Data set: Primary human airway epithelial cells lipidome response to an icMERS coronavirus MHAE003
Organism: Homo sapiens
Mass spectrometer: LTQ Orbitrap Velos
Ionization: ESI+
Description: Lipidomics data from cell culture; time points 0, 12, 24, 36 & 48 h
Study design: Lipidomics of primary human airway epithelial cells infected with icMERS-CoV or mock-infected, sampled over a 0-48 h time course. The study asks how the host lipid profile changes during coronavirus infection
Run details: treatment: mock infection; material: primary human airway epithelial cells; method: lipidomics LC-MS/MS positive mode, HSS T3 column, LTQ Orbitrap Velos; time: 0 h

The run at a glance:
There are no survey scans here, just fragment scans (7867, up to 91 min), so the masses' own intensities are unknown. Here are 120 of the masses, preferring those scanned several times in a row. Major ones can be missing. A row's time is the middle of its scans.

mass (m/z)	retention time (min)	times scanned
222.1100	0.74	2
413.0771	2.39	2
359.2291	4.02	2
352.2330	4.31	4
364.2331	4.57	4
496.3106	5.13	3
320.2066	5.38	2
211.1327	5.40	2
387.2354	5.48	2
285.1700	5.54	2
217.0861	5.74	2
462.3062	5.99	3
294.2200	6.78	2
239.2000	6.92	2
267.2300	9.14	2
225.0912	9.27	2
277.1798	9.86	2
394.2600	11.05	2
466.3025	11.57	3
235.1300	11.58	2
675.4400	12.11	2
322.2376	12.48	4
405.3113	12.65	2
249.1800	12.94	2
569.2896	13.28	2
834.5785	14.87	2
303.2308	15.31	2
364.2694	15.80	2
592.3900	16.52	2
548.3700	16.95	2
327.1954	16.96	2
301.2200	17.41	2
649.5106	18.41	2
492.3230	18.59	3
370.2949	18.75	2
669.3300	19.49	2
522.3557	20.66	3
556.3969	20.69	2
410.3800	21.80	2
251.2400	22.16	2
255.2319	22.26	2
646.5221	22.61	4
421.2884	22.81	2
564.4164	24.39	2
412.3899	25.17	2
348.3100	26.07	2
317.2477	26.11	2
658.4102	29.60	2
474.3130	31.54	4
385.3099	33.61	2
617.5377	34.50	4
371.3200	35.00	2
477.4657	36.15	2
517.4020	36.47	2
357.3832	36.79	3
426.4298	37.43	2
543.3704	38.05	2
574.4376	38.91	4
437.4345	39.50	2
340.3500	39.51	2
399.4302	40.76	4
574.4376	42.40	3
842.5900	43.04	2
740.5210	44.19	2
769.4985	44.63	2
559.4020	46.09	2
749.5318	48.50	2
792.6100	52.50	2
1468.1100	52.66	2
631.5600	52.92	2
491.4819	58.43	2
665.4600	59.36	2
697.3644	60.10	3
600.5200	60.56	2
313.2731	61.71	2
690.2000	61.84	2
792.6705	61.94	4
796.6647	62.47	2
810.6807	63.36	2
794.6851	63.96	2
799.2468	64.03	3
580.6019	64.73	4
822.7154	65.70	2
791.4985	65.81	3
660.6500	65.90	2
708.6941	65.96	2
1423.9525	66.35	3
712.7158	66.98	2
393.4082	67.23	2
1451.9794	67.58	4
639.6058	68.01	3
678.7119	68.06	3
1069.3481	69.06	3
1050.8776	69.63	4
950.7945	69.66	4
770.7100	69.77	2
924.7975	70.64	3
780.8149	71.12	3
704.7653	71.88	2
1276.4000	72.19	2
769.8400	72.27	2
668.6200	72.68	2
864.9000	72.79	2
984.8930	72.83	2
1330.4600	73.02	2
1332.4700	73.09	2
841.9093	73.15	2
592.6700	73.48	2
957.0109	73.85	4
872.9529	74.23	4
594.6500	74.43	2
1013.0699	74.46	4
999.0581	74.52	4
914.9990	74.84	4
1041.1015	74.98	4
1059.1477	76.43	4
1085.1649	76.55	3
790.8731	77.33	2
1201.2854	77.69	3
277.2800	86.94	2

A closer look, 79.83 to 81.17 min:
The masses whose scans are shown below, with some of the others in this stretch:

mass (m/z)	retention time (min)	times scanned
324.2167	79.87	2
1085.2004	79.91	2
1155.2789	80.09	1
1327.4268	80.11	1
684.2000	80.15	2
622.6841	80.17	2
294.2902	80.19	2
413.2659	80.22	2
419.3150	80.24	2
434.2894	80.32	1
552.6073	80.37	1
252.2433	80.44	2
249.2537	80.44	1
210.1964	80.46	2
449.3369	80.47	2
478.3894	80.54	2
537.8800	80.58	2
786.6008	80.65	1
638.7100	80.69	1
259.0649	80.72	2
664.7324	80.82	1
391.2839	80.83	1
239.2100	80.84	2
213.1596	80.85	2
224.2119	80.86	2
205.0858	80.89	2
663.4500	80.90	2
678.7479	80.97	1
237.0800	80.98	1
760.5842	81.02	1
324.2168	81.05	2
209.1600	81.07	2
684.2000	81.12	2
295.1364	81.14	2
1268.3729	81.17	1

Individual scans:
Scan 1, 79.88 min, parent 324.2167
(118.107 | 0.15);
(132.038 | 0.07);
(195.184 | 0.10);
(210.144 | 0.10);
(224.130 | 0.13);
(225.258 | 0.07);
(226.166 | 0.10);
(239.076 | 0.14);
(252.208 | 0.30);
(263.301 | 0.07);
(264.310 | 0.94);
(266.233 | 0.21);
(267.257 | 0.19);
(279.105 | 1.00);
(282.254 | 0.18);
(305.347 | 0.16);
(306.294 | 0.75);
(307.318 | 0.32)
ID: Tentative composition C18H30NO4+. Some main peaks are unassigned, so the spectrum may be mixed.

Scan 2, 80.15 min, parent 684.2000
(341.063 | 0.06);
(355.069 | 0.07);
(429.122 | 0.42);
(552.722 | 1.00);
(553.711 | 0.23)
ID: Reads as siloxane background ion. This scan alone may not settle the call.

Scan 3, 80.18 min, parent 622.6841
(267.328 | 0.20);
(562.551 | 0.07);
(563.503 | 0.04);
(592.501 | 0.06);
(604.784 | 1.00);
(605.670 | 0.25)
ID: Reads as inorganic or metal-containing ion. This scan alone may not settle the call.

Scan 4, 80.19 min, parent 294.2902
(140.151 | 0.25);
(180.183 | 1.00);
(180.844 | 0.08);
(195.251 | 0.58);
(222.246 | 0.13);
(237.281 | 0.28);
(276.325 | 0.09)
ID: Ion formula C18H36N3+; adduct and structure open. This scan alone may not settle the call. Some main peaks are unassigned, so the spectrum may be mixed.

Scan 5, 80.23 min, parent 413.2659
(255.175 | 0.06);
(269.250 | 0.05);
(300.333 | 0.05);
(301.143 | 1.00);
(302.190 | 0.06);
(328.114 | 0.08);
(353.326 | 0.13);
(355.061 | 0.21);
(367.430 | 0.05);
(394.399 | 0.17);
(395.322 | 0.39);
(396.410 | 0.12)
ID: Tentative composition C24H38NaO4+.

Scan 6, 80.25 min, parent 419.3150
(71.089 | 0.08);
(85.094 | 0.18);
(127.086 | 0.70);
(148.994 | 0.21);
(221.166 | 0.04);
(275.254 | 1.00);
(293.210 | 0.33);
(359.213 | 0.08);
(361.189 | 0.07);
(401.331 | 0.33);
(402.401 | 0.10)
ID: Tentative composition C26H43O4+. This scan alone may not settle the call. Some main peaks are unassigned, so the spectrum may be mixed.

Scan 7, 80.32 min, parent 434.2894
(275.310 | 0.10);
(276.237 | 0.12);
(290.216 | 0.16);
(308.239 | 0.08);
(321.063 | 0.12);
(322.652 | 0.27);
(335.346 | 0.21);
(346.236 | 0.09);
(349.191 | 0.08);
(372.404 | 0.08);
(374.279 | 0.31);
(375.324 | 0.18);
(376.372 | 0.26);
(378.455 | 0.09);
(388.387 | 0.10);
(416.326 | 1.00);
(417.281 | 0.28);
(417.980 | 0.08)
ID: Tentative composition C25H40NO5+. Some main peaks are unassigned, so the spectrum may be mixed.

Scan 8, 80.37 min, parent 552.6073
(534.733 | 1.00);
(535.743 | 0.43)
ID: Tentative composition C37H78NO+. This scan alone may not settle the call.

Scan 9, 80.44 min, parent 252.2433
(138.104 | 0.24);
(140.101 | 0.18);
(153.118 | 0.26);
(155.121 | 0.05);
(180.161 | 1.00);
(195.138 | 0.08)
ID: Ion formula C15H30N3+; adduct and structure open. This scan alone may not settle the call.

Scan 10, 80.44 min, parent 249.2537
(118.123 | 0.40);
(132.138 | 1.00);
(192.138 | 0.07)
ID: By mass alone: 132.138 C7H18NO+, 118.123 C6H16NO+.

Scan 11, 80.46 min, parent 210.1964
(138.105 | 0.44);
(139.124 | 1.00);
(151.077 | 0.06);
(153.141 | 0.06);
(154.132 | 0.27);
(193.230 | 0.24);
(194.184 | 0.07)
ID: Ion formula C12H24N3+; adduct and structure open. This scan alone may not settle the call.

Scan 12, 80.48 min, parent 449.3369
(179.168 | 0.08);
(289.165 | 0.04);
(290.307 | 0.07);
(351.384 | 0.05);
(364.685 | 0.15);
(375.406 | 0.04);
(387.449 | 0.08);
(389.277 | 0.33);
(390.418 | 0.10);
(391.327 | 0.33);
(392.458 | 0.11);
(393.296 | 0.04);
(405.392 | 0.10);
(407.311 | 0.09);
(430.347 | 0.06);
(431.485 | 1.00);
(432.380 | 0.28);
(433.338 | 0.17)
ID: Tentative composition C26H45N2O4+. Some main peaks are unassigned, so the spectrum may be mixed.

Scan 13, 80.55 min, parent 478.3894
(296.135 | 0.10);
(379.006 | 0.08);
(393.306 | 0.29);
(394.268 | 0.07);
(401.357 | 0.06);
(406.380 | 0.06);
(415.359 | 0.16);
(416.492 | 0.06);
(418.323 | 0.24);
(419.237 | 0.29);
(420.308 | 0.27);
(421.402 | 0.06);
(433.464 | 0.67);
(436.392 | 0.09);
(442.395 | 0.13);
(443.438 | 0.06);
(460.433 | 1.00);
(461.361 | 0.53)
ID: Tentative composition C29H52NO4+. Some main peaks are unassigned, so the spectrum may be mixed.

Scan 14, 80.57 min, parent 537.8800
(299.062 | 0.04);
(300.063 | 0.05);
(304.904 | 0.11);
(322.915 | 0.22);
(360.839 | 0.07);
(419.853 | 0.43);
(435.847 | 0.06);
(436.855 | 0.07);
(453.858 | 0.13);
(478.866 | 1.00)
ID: Reads as inorganic or metal-containing ion.

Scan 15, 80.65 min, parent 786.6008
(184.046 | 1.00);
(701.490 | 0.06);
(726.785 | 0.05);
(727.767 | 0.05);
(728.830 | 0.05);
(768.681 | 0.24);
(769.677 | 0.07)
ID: Tentative composition C44H85NO8P+.

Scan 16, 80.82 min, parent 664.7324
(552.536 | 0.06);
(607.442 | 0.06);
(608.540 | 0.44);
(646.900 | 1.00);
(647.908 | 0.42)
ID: Reads as inorganic or metal-containing ion.

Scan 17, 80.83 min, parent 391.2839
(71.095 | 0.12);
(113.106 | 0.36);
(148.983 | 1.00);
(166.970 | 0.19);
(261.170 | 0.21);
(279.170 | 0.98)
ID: Tentative composition C24H39O4+. This scan alone may not settle the call. Some main peaks are unassigned, so the spectrum may be mixed.

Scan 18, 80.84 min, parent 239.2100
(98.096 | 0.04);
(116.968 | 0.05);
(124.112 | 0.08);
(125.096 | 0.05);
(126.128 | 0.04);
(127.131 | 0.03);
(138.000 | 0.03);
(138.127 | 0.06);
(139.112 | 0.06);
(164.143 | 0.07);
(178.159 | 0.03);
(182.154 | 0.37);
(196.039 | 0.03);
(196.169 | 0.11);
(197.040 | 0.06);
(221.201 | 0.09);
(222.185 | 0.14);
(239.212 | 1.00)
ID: C14H27N2O+; most likely C14H26N2O as [M+H]+. No structure assigned.

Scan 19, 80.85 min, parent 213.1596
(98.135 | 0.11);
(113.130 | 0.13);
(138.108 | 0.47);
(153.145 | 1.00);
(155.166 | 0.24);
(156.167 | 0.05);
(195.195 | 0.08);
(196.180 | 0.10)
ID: Ion formula C11H21N2O2+; adduct and structure open. This scan alone may not settle the call. Some main peaks are unassigned, so the spectrum may be mixed.

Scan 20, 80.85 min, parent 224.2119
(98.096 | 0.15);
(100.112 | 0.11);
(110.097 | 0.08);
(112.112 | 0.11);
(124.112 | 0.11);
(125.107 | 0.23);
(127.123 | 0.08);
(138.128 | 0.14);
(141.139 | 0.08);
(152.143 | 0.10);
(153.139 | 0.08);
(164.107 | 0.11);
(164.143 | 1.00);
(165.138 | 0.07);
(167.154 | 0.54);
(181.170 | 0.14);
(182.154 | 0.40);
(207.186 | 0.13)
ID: C13H26N3+; most likely C13H25N3 as [M+H]+. No structure assigned.
Structure candidates for C13H25N3 [M+H]+, most likely first:
CC(C)C1N2CC3(C)CN1CC(C)(C2)C3N: 0.11
none of these: 0.89

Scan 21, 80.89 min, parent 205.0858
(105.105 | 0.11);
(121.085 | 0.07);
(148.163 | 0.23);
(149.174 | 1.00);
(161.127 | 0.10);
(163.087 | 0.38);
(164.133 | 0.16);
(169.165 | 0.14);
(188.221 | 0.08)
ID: Tentative composition C12H13O3+. This scan alone may not settle the call. Some main peaks are unassigned, so the spectrum may be mixed.

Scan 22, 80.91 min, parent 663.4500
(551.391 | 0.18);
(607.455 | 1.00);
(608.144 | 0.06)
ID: Ion formula C42H64O4P+; adduct and structure open. This scan alone may not settle the call. Some main peaks are unassigned, so the spectrum may be mixed.

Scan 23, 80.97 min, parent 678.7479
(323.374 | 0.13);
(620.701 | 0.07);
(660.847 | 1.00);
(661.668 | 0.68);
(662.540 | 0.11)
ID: Reads as inorganic or metal-containing ion.

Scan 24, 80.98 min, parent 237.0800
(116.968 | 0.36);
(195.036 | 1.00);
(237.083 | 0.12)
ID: Reads as inorganic or metal-containing ion.

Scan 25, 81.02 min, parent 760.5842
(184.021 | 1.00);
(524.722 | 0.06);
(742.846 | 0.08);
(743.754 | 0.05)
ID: Ion formula C42H83NO8P+; adduct and structure open.

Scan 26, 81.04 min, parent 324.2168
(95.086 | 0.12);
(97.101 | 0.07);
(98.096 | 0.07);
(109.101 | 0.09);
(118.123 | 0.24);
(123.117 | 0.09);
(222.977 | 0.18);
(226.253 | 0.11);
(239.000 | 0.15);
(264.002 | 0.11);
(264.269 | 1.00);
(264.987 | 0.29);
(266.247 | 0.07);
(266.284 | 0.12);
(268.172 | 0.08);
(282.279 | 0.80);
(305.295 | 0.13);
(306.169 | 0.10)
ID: Tentative composition C18H30NO4+. This scan alone may not settle the call.

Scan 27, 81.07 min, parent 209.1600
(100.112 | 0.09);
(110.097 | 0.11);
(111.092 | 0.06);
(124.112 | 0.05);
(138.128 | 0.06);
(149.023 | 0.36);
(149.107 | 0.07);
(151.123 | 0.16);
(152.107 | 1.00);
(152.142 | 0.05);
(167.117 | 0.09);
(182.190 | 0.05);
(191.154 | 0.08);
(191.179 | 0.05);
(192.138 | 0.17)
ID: No confident match or formula.

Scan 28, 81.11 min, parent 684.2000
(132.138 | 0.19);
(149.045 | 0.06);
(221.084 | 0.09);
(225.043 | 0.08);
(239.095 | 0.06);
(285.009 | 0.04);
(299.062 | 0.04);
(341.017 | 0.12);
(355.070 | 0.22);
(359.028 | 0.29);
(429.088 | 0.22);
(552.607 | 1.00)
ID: Reads as siloxane background ion.

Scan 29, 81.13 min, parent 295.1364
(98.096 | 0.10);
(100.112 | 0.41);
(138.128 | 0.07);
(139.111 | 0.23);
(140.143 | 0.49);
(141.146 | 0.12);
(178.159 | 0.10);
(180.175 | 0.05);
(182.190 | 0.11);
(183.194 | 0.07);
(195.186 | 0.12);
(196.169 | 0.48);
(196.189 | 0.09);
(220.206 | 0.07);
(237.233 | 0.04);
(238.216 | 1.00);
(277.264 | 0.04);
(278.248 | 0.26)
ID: By mass alone: 100.112 C6H14N+, 98.096 C6H12N+.

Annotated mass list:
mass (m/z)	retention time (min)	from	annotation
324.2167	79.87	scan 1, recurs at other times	tentatively C18H30NO4+ (the spectrum may be mixed) (perhaps background, or a peak's tail)
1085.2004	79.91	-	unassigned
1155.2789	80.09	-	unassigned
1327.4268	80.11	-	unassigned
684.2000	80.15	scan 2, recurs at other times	probably a siloxane background ion (perhaps background, or a peak's tail)
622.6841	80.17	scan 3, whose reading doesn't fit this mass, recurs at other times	unassigned (perhaps background, or a peak's tail)
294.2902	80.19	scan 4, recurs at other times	probably C18H36N3+ (the spectrum may be mixed) (perhaps background, or a peak's tail)
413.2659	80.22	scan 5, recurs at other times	tentatively C24H38NaO4+ (perhaps background, or a peak's tail)
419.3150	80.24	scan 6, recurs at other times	tentatively C26H43O4+ (the spectrum may be mixed) (perhaps background, or a peak's tail)
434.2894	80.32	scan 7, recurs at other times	tentatively C25H40NO5+ (the spectrum may be mixed) (perhaps background, or a peak's tail)
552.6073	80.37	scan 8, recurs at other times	tentatively C37H78NO+ (perhaps background, or a peak's tail)
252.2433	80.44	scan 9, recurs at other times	probably C15H30N3+ (perhaps background, or a peak's tail)
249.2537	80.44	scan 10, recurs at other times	unassigned (perhaps background, or a peak's tail)
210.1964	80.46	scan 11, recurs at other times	probably C12H24N3+ (perhaps background, or a peak's tail)
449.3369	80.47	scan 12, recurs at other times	tentatively C26H45N2O4+ (the spectrum may be mixed) (perhaps background, or a peak's tail)
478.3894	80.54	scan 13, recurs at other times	tentatively C29H52NO4+ (the spectrum may be mixed) (perhaps background, or a peak's tail)
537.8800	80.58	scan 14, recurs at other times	probably an inorganic or metal-containing ion (perhaps background, or a peak's tail)
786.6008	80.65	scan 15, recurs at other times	tentatively C44H85NO8P+ (perhaps background, or a peak's tail)
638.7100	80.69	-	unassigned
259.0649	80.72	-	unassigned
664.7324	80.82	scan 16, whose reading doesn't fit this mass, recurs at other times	unassigned (perhaps background, or a peak's tail)
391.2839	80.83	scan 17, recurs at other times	tentatively C24H39O4+ (the spectrum may be mixed) (perhaps background, or a peak's tail)
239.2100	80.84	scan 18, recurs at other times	probably C14H26N2O [M+H]+ (perhaps background, or a peak's tail)
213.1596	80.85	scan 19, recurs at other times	probably C11H21N2O2+ (the spectrum may be mixed) (perhaps background, or a peak's tail)
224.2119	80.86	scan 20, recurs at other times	probably C13H25N3 [M+H]+ (perhaps background, or a peak's tail)
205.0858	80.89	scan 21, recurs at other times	tentatively C12H13O3+ (the spectrum may be mixed) (perhaps background, or a peak's tail)
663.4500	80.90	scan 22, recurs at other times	probably C42H64O4P+ (the spectrum may be mixed) (perhaps background, or a peak's tail)
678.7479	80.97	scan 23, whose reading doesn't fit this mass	unassigned
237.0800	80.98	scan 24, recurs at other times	probably an inorganic or metal-containing ion (perhaps background, or a peak's tail)
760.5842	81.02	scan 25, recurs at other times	probably C42H83NO8P+ (perhaps background, or a peak's tail)
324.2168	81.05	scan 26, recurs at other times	tentatively C18H30NO4+ (perhaps background, or a peak's tail)
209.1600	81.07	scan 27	unassigned
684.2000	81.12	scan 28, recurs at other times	probably a siloxane background ion (perhaps background, or a peak's tail)
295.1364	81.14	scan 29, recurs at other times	unassigned (perhaps background, or a peak's tail)
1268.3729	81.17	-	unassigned